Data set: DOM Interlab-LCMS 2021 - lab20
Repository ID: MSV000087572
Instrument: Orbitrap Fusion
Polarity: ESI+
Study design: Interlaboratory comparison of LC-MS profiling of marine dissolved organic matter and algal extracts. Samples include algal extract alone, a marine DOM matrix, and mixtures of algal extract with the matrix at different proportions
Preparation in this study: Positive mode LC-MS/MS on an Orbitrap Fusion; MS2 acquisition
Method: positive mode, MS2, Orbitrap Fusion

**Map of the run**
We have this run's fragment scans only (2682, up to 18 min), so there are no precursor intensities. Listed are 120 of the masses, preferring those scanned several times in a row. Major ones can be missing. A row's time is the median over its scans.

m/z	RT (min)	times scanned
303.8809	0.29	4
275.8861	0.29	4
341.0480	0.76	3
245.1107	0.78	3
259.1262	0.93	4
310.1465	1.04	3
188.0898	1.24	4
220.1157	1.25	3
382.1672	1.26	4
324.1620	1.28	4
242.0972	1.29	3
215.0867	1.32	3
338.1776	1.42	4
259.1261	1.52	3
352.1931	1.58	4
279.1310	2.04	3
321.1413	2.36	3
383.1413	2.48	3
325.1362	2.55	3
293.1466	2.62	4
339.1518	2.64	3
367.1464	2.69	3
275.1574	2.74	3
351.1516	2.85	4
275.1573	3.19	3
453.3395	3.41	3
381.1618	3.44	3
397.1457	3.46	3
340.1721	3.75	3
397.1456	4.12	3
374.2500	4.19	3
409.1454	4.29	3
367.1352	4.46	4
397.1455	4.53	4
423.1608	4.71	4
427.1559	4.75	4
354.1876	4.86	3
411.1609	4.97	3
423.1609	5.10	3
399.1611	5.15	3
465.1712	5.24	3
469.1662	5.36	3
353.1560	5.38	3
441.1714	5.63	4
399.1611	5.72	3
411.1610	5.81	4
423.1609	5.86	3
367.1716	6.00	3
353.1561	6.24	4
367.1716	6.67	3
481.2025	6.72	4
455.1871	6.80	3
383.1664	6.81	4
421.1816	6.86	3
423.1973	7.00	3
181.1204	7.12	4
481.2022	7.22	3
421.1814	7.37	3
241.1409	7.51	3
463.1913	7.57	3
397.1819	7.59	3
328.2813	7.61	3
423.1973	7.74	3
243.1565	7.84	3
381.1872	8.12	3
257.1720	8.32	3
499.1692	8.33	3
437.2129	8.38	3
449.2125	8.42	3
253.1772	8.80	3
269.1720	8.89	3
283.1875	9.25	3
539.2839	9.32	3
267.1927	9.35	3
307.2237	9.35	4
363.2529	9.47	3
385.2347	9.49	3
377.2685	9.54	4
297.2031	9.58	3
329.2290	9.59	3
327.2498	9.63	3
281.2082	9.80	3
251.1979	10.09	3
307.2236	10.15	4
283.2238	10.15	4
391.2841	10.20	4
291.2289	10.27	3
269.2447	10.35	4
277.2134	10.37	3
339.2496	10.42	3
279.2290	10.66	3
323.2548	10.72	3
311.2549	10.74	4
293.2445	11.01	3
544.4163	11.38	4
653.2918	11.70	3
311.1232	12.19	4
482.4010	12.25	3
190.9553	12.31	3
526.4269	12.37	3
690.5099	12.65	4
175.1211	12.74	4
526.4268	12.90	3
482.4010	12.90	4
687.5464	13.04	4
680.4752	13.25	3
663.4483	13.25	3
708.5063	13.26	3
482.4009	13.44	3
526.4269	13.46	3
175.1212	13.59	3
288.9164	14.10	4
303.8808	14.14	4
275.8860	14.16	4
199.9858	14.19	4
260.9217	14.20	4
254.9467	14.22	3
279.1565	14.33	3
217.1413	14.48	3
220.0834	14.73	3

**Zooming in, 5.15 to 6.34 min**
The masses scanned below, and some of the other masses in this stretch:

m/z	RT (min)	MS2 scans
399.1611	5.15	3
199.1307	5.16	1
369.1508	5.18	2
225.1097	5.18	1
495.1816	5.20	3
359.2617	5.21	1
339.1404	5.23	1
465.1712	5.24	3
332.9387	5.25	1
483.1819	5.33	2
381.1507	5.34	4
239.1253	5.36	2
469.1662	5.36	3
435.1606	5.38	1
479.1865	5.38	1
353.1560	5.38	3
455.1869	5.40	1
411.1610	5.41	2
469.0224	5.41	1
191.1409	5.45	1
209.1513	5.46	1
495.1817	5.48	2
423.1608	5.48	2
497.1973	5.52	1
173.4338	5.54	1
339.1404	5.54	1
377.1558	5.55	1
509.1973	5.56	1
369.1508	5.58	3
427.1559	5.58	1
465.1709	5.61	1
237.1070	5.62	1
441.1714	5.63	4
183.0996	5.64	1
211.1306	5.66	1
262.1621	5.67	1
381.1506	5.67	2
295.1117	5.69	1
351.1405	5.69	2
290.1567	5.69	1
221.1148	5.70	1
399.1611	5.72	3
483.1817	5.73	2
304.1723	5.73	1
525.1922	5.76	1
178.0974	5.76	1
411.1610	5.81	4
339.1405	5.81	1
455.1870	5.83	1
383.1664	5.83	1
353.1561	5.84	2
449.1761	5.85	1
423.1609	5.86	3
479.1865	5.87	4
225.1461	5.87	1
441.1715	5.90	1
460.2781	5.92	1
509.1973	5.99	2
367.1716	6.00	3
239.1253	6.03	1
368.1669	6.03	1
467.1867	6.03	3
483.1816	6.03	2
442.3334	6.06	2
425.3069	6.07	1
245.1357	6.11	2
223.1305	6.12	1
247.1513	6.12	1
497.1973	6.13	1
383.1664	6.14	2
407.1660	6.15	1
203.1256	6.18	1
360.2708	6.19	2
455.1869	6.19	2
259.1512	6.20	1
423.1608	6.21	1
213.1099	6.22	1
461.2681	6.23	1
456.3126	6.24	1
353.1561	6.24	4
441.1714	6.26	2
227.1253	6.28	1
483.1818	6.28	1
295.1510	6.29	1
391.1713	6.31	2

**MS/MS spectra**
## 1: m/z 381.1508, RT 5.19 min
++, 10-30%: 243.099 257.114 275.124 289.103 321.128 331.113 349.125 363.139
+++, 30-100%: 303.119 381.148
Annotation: Composition C19H25O8+; not identified further.
Peak assignments: m/z 381.148 C19H25O8+ (precursor) | m/z 363.139 C19H23O7+ loss of H2O | m/z 349.125 C18H21O7+ loss of CH4O | m/z 331.113 C18H19O6+ | m/z 321.128 C17H21O6+ loss of C2H4O2 | m/z 303.119 C17H19O5+ loss of C2H6O3 | m/z 289.103 C16H17O5+ loss of C3H8O3 | m/z 275.124 C16H19O4+ | m/z 257.114 C16H17O3+ | m/z 243.099 C15H15O3+

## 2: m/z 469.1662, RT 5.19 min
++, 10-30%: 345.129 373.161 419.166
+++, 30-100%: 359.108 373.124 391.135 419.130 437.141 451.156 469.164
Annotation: Ion formula probably C22H29O11+.
Peak assignments: m/z 469.164 C22H29O11+ (precursor) | m/z 451.156 C22H27O10+ loss of H2O | m/z 419.130 C21H23O9+ | m/z 391.135 C20H23O8+ loss of C2H6O3 | m/z 373.161 C21H25O6+ loss of CH4O5 | m/z 373.124 C20H21O7+ | m/z 359.108 C19H19O7+ | m/z 345.129 C19H21O6+

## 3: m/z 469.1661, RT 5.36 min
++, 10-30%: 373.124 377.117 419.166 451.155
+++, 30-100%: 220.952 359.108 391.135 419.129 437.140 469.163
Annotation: Ion formula probably C22H29O11+.
Peak assignments: m/z 469.163 C22H29O11+ (precursor) | m/z 451.155 C22H27O10+ loss of H2O | m/z 437.140 C21H25O10+ loss of CH4O | m/z 419.129 C21H23O9+ | m/z 391.135 C20H23O8+ loss of C2H6O3 | m/z 377.117 C19H21O8+ loss of C3H8O3 | m/z 373.124 C20H21O7+ | m/z 359.108 C19H19O7+

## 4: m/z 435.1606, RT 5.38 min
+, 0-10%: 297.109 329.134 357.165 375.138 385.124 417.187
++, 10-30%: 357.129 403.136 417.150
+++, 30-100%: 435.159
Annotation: Ion C22H27O9+, likely [M+H]+ of C22H26O9; structure open.
Peak assignments: m/z 435.159 C22H27O9+ (precursor) | m/z 417.150 C22H25O8+ loss of H2O | m/z 385.124 C21H21O7+ | m/z 357.165 C21H25O5+ loss of CH2O4 | m/z 357.129 C20H21O6+ loss of C2H6O3 | m/z 329.134 C19H21O5+ | m/z 297.109 C18H17O4+

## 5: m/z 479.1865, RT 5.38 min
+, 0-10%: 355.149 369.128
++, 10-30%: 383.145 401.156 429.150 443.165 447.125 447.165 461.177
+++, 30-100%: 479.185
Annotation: Ion C24H31O10+, likely [M+H]+ of C24H30O10; structure open.
Peak assignments: m/z 479.185 C24H31O10+ (precursor) | m/z 461.177 C24H29O9+ loss of H2O | m/z 443.165 C24H27O8+ loss of 2 H2O | m/z 429.150 C23H25O8+ | m/z 401.156 C22H25O7+ loss of C2H6O3 | m/z 383.145 C22H23O6+ | m/z 369.128 C21H21O6+ | m/z 355.149 C21H23O5+

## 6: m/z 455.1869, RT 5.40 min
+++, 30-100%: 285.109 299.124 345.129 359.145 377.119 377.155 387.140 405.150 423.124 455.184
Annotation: Ion C22H31O10+, likely [M+H]+ of C22H30O10; structure open.
Peak assignments: m/z 455.184 C22H31O10+ (precursor) | m/z 405.150 C21H25O8+ | m/z 387.140 C21H23O7+ | m/z 377.155 C20H25O7+ loss of C2H6O3 | m/z 377.119 C19H21O8+ | m/z 359.145 C20H23O6+ | m/z 345.129 C19H21O6+

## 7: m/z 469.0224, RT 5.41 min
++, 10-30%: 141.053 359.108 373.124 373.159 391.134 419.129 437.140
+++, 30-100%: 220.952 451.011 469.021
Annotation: Precursor loses H2O to 451.011. Low-mass fragments fit 141.053 C7H9O3+.

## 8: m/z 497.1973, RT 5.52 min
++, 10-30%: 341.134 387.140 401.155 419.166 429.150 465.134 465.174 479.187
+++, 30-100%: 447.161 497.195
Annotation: Ion formula probably C24H33O11+.
Peak assignments: m/z 497.195 C24H33O11+ (precursor) | m/z 479.187 C24H31O10+ loss of H2O | m/z 447.161 C23H27O9+ | m/z 429.150 C23H25O8+ | m/z 419.166 C22H27O8+ loss of C2H6O3 | m/z 401.155 C22H25O7+ | m/z 387.140 C21H23O7+

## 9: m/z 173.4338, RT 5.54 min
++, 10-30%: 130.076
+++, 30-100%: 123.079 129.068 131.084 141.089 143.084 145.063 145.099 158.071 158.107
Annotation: Unknown.

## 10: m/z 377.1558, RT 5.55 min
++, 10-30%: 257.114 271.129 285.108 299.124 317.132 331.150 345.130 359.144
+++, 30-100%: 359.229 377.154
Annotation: Ion C20H25O7+, likely [M+H]+ of C20H24O7; structure open.
Peak assignments: m/z 377.154 C20H25O7+ (precursor) | m/z 359.144 C20H23O6+ loss of H2O | m/z 345.130 C19H21O6+ loss of CH4O | m/z 331.150 C19H23O5+ loss of CH2O2 | m/z 299.124 C18H19O4+ loss of C2H6O3 | m/z 285.108 C17H17O4+ loss of C3H8O3 | m/z 271.129 C17H19O3+ | m/z 257.114 C16H17O3+

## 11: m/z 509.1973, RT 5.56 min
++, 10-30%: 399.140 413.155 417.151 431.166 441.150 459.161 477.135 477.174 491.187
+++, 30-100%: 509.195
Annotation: Ion formula probably C25H33O11+.
Peak assignments: m/z 509.195 C25H33O11+ (precursor) | m/z 491.187 C25H31O10+ loss of H2O | m/z 459.161 C24H27O9+ | m/z 441.150 C24H25O8+ | m/z 431.166 C23H27O8+ loss of C2H6O3 | m/z 417.151 C22H25O8+ loss of C3H8O3 | m/z 413.155 C23H25O7+ | m/z 399.140 C22H23O7+

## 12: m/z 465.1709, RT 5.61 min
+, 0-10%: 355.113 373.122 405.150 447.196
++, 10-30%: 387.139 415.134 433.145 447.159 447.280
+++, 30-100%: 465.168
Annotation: Ion C23H29O10+, likely [M+H]+ of C23H28O10; structure open.
Peak assignments: m/z 465.168 C23H29O10+ (precursor) | m/z 447.159 C23H27O9+ loss of H2O | m/z 433.145 C22H25O9+ loss of CH4O | m/z 415.134 C22H23O8+ | m/z 405.150 C21H25O8+ loss of C2H4O2 | m/z 387.139 C21H23O7+ loss of C2H6O3 | m/z 373.122 C20H21O7+ loss of C3H8O3 | m/z 355.113 C20H19O6+

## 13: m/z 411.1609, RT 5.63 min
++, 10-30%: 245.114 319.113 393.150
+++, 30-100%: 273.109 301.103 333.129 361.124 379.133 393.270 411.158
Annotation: Ion C20H27O9+, likely [M+H]+ of C20H26O9; structure open.
Peak assignments: m/z 411.158 C20H27O9+ (precursor) | m/z 393.150 C20H25O8+ loss of H2O | m/z 379.133 C19H23O8+ loss of CH4O | m/z 361.124 C19H21O7+ | m/z 333.129 C18H21O6+ loss of C2H6O3 | m/z 319.113 C17H19O6+ loss of C3H8O3 | m/z 301.103 C17H17O5+ | m/z 273.109 C16H17O4+ | m/z 245.114 C15H17O3+

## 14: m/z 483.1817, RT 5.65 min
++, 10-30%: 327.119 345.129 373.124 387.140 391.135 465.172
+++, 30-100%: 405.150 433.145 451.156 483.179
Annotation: Ion C23H31O11+, likely [M+H]+ of C23H30O11; structure open.
Peak assignments: m/z 483.179 C23H31O11+ (precursor) | m/z 465.172 C23H29O10+ loss of H2O | m/z 451.156 C22H27O10+ loss of CH4O | m/z 433.145 C22H25O9+ | m/z 405.150 C21H25O8+ loss of C2H6O3 | m/z 391.135 C20H23O8+ loss of C3H8O3 | m/z 387.140 C21H23O7+ | m/z 373.124 C20H21O7+ | m/z 345.129 C19H21O6+

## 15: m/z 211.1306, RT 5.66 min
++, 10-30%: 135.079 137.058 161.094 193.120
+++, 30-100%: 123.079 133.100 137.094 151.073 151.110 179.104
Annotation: Composition C12H19O3+; not identified further. This scan alone may not settle the call.
Peak assignments: m/z 193.120 C12H17O2+ loss of H2O | m/z 179.104 C11H15O2+ loss of CH4O | m/z 161.094 C11H13O+ | m/z 151.110 C10H15O+ loss of C2H4O2 | m/z 151.073 C9H11O2+ loss of C3H8O | m/z 137.094 C9H13O+ loss of C3H6O2 | m/z 137.058 C8H9O2+ loss of C4H10O | m/z 135.079 C9H11O+ loss of C3H8O2 | m/z 133.100 C10H13+ loss of C2H6O3 | m/z 123.079 C8H11O+ loss of C4H8O2

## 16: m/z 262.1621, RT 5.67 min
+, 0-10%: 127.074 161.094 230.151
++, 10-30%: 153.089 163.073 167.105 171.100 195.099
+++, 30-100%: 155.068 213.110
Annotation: Ion C12H24NO5+, likely [M+NH4]+ of C12H20O5; structure open.
Peak assignments: m/z 213.110 C11H17O4+ | m/z 195.099 C11H15O3+ | m/z 171.100 C9H15O3+ loss of C3H9NO2 | m/z 167.105 C10H15O2+ | m/z 163.073 C10H11O2+ | m/z 161.094 C11H13O+ | m/z 153.089 C9H13O2+ | m/z 127.074 C7H11O2+

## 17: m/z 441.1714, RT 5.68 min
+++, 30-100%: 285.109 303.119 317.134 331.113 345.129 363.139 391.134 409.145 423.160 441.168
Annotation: Ion C21H29O10+, likely [M+H]+ of C21H28O10; structure open.
Peak assignments: m/z 441.168 C21H29O10+ (precursor) | m/z 423.160 C21H27O9+ loss of H2O | m/z 409.145 C20H25O9+ loss of CH4O | m/z 391.134 C20H23O8+ | m/z 363.139 C19H23O7+ loss of C2H6O3 | m/z 345.129 C19H21O6+ | m/z 331.113 C18H19O6+ | m/z 317.134 C18H21O5+ | m/z 303.119 C17H19O5+

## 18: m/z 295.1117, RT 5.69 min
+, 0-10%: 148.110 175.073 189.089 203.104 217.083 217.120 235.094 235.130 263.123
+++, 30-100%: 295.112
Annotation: Ion formula probably C13H20NaO6+. Another ion of the same compound would help confirm this.
Peak assignments: m/z 295.112 C13H20NaO6+ (precursor) | m/z 235.094 C13H15O4+ | m/z 217.083 C13H13O3+ | m/z 203.104 C13H15O2+ | m/z 189.089 C12H13O2+ | m/z 175.073 C11H11O2+

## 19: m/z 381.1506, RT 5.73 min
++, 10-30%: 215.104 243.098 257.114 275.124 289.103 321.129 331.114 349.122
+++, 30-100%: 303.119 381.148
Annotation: Ion C19H25O8+, likely [M+H]+ of C19H24O8; structure open.
Peak assignments: m/z 381.148 C19H25O8+ (precursor) | m/z 331.114 C18H19O6+ | m/z 321.129 C17H21O6+ loss of C2H4O2 | m/z 303.119 C17H19O5+ loss of C2H6O3 | m/z 289.103 C16H17O5+ loss of C3H8O3 | m/z 275.124 C16H19O4+ | m/z 257.114 C16H17O3+ | m/z 243.098 C15H15O3+ | m/z 215.104 C14H15O2+

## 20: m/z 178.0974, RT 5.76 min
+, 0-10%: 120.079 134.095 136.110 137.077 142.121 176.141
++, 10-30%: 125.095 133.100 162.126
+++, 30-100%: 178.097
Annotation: Precursor loses HCl to 142.121. Low-mass fragments fit 142.121 C8H16NO+, 134.095 C9H12N+, 133.100 C10H13+, 125.095 C8H13O+, 120.079 C8H10N+.

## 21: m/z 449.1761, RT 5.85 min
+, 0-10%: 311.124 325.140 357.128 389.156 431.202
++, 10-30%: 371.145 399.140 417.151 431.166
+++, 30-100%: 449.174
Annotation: Ion C23H29O9+, likely [M+H]+ of C23H28O9; structure open.
Peak assignments: m/z 449.174 C23H29O9+ (precursor) | m/z 431.166 C23H27O8+ loss of H2O | m/z 399.140 C22H23O7+ | m/z 389.156 C21H25O7+ loss of C2H4O2 | m/z 371.145 C21H23O6+ loss of C2H6O3 | m/z 357.128 C20H21O6+ loss of C3H8O3 | m/z 325.140 C20H21O4+ | m/z 311.124 C19H19O4+

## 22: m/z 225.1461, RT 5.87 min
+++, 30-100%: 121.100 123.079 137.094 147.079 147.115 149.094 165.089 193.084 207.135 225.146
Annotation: Ion C13H21O3+, likely [M+H]+ of C13H20O3; structure open.
Peak assignments: m/z 225.146 C13H21O3+ (precursor) | m/z 207.135 C13H19O2+ loss of H2O | m/z 165.089 C10H13O2+ loss of C3H8O | m/z 149.094 C10H13O+ loss of C3H8O2 | m/z 147.115 C11H15+ loss of C2H6O3 | m/z 147.079 C10H11O+ | m/z 137.094 C9H13O+ loss of C4H8O2 | m/z 123.079 C8H11O+ | m/z 121.100 C9H13+

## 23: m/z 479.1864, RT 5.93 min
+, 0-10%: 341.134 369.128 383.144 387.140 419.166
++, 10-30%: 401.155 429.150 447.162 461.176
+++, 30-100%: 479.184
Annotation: Ion C24H31O10+, likely [M+H]+ of C24H30O10; structure open.
Peak assignments: m/z 479.184 C24H31O10+ (precursor) | m/z 461.176 C24H29O9+ loss of H2O | m/z 429.150 C23H25O8+ | m/z 419.166 C22H27O8+ loss of C2H4O2 | m/z 401.155 C22H25O7+ loss of C2H6O3 | m/z 387.140 C21H23O7+ loss of C3H8O3 | m/z 383.144 C22H23O6+ | m/z 369.128 C21H21O6+ | m/z 341.134 C20H21O5+

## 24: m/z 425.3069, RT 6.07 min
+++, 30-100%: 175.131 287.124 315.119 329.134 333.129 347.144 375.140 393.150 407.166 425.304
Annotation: Ion formula probably C21H45O8+. This scan alone may not settle the call. Much of the strong signal is not assigned to this ion.

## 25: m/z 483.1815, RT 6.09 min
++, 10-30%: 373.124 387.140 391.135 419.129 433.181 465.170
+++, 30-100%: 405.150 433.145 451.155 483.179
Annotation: Ion C23H31O11+, likely [M+H]+ of C23H30O11; structure open.
Peak assignments: m/z 483.179 C23H31O11+ (precursor) | m/z 465.170 C23H29O10+ loss of H2O | m/z 451.155 C22H27O10+ loss of CH4O | m/z 433.145 C22H25O9+ | m/z 419.129 C21H23O9+ | m/z 405.150 C21H25O8+ loss of C2H6O3 | m/z 391.135 C20H23O8+ loss of C3H8O3 | m/z 387.140 C21H23O7+ | m/z 373.124 C20H21O7+

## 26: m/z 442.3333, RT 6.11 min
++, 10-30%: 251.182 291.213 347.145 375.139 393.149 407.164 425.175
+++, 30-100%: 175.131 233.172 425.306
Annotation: Ion C21H48NO8+, likely [M+NH4]+ of C21H44O8; structure open.
Peak assignments: m/z 425.306 C21H45O8+ loss of NH3 | m/z 251.182 C12H27O5+ | m/z 233.172 C12H25O4+ | m/z 175.131 C9H19O3+

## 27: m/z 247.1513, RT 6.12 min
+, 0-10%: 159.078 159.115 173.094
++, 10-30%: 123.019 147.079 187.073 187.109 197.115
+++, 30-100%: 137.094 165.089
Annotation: Ion C12H23O5+, likely [M+H]+ of C12H22O5; structure open.
Peak assignments: m/z 197.115 C11H17O3+ | m/z 165.089 C10H13O2+ | m/z 159.078 C11H11O+ | m/z 147.079 C10H11O+ | m/z 137.094 C9H13O+

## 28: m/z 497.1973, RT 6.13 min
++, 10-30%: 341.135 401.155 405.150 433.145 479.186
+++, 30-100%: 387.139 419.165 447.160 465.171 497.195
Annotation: Ion formula probably C24H33O11+.
Peak assignments: m/z 497.195 C24H33O11+ (precursor) | m/z 479.186 C24H31O10+ loss of H2O | m/z 465.171 C23H29O10+ loss of CH4O | m/z 447.160 C23H27O9+ | m/z 433.145 C22H25O9+ | m/z 419.165 C22H27O8+ loss of C2H6O3 | m/z 405.150 C21H25O8+ loss of C3H8O3 | m/z 401.155 C22H25O7+ | m/z 387.139 C21H23O7+

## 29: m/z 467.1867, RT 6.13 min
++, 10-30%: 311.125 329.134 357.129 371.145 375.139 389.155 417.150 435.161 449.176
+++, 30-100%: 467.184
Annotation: Ion C23H31O10+, likely [M+H]+ of C23H30O10; structure open.
Peak assignments: m/z 467.184 C23H31O10+ (precursor) | m/z 449.176 C23H29O9+ loss of H2O | m/z 435.161 C22H27O9+ loss of CH4O | m/z 417.150 C22H25O8+ | m/z 389.155 C21H25O7+ loss of C2H6O3 | m/z 375.139 C20H23O7+ loss of C3H8O3 | m/z 371.145 C21H23O6+ | m/z 357.129 C20H21O6+ | m/z 329.134 C19H21O5+

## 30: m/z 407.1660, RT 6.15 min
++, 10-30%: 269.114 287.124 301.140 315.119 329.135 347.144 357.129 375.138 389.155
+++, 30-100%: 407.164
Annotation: Ion formula probably C21H27O8+.
Peak assignments: m/z 407.164 C21H27O8+ (precursor) | m/z 389.155 C21H25O7+ loss of H2O | m/z 357.129 C20H21O6+ | m/z 347.144 C19H23O6+ loss of C2H4O2 | m/z 329.135 C19H21O5+ loss of C2H6O3 | m/z 315.119 C18H19O5+ loss of C3H8O3 | m/z 301.140 C18H21O4+ | m/z 287.124 C17H19O4+ | m/z 269.114 C17H17O3+

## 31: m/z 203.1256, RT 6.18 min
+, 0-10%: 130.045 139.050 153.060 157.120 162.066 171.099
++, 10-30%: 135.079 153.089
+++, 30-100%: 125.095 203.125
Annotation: Tentatively COC(=O)CCCCCCCC(=O)O or a related isomer (C10H18O4, [M+H]+).
Candidates for C10H18O4 [M+H]+, with the chance of each: COC(=O)CCCCCCCC(=O)O: 21% | Sebacic acid, O=C(O)CCCCCCCCC(=O)O: 9% | something else: 70%
Peak assignments: m/z 203.125 C10H19O4+ (precursor) | m/z 171.099 C9H15O3+ loss of CH4O | m/z 157.120 C9H17O2+ loss of CH2O2 | m/z 153.089 C9H13O2+ | m/z 135.079 C9H11O+ | m/z 125.095 C8H13O+ loss of C2H6O3

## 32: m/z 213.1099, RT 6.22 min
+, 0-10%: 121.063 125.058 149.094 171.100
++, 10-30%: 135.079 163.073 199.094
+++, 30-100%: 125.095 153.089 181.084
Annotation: Composition C11H17O4+; not identified further.
Peak assignments: m/z 199.094 C10H15O4+ loss of CH2 | m/z 181.084 C10H13O3+ loss of CH4O | m/z 163.073 C10H11O2+ | m/z 153.089 C9H13O2+ loss of C2H4O2 | m/z 135.079 C9H11O+ loss of C2H6O3 | m/z 125.095 C8H13O+ loss of C3H4O3

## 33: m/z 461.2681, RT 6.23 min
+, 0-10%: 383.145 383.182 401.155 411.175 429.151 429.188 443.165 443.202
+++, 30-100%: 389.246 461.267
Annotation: Ion C21H42NaO9+, likely [M+Na]+ of C21H42O9; structure open. Another ion of the same compound would help confirm this.
Peak assignments: m/z 461.267 C21H42NaO9+ (precursor) | m/z 389.246 C18H38NaO7+ loss of C3H4O2

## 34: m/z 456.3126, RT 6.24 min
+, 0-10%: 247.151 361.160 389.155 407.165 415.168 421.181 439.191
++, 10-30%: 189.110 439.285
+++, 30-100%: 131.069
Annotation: Elutes with scan 33, and the two masses fit one molecule, C21H42O9, as [M+Na]+ there and [M+NH4]+ here. That would make the ion C21H46NO9+.
Peak assignments: m/z 439.285 C21H43O9+ loss of NH3 | m/z 247.151 C12H23O5+ | m/z 189.110 C9H17O4+ | m/z 131.069 C6H11O3+

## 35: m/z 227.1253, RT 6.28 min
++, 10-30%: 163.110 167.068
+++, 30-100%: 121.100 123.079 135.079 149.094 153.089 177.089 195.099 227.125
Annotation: Composition C12H19O4+; not identified further.
Peak assignments: m/z 227.125 C12H19O4+ (precursor) | m/z 195.099 C11H15O3+ loss of CH4O | m/z 177.089 C11H13O2+ | m/z 167.068 C9H11O3+ loss of C3H8O | m/z 163.110 C11H15O+ loss of CH2O2 + H2O | m/z 153.089 C9H13O2+ loss of C3H6O2 | m/z 149.094 C10H13O+ loss of C2H6O3 | m/z 135.079 C9H11O+ loss of C3H8O3 | m/z 123.079 C8H11O+ | m/z 121.100 C9H13+

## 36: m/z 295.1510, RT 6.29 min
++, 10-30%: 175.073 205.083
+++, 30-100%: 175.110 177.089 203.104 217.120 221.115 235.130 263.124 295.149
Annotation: Composition C16H23O5+; not identified further.
Peak assignments: m/z 295.149 C16H23O5+ (precursor) | m/z 263.124 C15H19O4+ loss of CH4O | m/z 235.130 C14H19O3+ loss of C2H4O2 | m/z 221.115 C13H17O3+ loss of C3H6O2 | m/z 217.120 C14H17O2+ loss of C2H6O3 | m/z 205.083 C12H13O3+ loss of C4H10O2 | m/z 203.104 C13H15O2+ loss of C3H8O3 | m/z 177.089 C11H13O2+ | m/z 175.110 C12H15O+ | m/z 175.073 C11H11O2+

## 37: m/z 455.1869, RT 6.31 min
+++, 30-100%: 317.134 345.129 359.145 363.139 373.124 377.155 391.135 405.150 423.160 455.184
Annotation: Ion C22H31O10+, likely [M+H]+ of C22H30O10; structure open.
Peak assignments: m/z 455.184 C22H31O10+ (precursor) | m/z 423.160 C21H27O9+ loss of CH4O | m/z 405.150 C21H25O8+ | m/z 391.135 C20H23O8+ | m/z 377.155 C20H25O7+ loss of C2H6O3 | m/z 373.124 C20H21O7+ | m/z 363.139 C19H23O7+ loss of C3H8O3 | m/z 359.145 C20H23O6+ | m/z 345.129 C19H21O6+ | m/z 317.134 C18H21O5+

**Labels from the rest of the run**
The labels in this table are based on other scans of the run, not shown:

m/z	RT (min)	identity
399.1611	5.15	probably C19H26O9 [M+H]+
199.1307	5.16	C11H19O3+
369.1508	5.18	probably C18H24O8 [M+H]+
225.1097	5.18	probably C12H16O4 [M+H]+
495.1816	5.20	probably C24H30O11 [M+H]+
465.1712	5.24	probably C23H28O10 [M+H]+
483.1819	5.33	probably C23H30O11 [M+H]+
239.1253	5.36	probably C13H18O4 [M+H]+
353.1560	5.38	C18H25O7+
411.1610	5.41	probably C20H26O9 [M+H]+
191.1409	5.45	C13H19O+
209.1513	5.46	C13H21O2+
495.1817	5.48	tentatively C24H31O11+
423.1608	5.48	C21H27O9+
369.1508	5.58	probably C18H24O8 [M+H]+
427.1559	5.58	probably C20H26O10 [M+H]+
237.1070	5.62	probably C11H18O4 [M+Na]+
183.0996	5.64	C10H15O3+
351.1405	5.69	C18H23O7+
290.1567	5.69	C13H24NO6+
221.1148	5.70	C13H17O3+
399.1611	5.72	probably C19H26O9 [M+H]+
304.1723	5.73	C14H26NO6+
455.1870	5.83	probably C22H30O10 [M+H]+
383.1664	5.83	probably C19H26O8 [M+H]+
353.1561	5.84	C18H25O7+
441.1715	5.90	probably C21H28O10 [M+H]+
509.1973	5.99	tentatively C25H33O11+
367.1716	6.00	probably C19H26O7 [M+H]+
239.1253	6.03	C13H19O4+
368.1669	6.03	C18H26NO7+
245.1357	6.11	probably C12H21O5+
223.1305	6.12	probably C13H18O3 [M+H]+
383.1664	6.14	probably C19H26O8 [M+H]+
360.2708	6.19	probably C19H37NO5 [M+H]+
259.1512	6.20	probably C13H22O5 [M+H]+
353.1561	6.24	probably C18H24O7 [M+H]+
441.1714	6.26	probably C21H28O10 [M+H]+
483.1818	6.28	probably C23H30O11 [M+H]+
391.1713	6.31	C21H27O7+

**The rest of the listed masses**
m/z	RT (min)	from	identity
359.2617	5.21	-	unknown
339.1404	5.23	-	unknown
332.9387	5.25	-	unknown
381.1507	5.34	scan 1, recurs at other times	C19H25O8+ (perhaps background, or a peak's tail)
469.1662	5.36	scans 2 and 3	tentatively C22H29O11+
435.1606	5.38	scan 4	probably C22H26O9 [M+H]+
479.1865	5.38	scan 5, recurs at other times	probably C24H30O10 [M+H]+ (perhaps background, or a peak's tail)
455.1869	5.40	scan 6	probably C22H30O10 [M+H]+
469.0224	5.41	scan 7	unknown
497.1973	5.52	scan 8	tentatively C24H33O11+
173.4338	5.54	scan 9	unknown
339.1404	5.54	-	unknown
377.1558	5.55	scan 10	probably C20H24O7 [M+H]+
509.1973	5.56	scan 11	tentatively C25H33O11+
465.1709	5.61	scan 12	probably C23H28O10 [M+H]+
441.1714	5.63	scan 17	probably C21H28O10 [M+H]+
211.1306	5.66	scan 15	probably C12H19O3+
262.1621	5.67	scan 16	probably C12H20O5 [M+NH4]+
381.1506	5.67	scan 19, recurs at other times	probably C19H24O8 [M+H]+ (perhaps background, or a peak's tail)
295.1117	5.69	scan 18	tentatively C13H20NaO6+
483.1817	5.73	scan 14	probably C23H30O11 [M+H]+
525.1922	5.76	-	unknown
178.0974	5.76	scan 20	unknown
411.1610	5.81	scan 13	probably C20H26O9 [M+H]+
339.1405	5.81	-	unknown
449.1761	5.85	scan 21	probably C23H28O9 [M+H]+
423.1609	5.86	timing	probably [M+H-H2O]+ of the molecule that gives 441.1715 (C21H28O10)
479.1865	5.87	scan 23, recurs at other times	probably C24H30O10 [M+H]+ (perhaps background, or a peak's tail)
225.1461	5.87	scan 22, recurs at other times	probably C13H20O3 [M+H]+ (perhaps background, or a peak's tail)
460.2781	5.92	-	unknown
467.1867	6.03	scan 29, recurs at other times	probably C23H30O10 [M+H]+ (perhaps background, or a peak's tail)
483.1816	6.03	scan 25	probably C23H30O11 [M+H]+
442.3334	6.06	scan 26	probably C21H44O8 [M+NH4]+
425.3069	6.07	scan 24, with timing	probably [M+H]+ of the molecule that gives 442.3334 (C21H44O8)
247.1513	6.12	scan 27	probably C12H22O5 [M+H]+
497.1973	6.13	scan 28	tentatively C24H33O11+
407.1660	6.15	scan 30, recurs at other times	tentatively C21H27O8+ (perhaps background, or a peak's tail)
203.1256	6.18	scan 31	tentatively COC(=O)CCCCCCCC(=O)O or an isomer, C10H18O4 [M+H]+
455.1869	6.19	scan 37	probably C22H30O10 [M+H]+
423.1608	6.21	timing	probably [M+H-H2O]+ of the molecule that gives 441.1714 (C21H28O10)
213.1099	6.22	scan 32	C11H17O4+
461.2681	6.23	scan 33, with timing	probably [M+Na]+ of the molecule that gives 456.3126 (C21H42O9)
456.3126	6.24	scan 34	probably C21H42O9 [M+NH4]+
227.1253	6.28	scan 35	C12H19O4+
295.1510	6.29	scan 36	C16H23O5+

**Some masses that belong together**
- At 5.90 min, 2 masses probably come from one molecule, C21H28O10: 441.1715 [M+H]+ and 423.1609 [M+H-H2O]+.
- At 6.06 min, 2 masses probably come from one molecule, C21H44O8: 442.3334 [M+NH4]+ and 425.3069 [M+H]+.
- At 6.24 min, 2 masses probably come from one molecule, C21H42O9: 456.3126 [M+NH4]+ and 461.2681 [M+Na]+.
- At 6.26 min, 2 masses probably come from one molecule, C21H28O10: 441.1714 [M+H]+ and 423.1608 [M+H-H2O]+.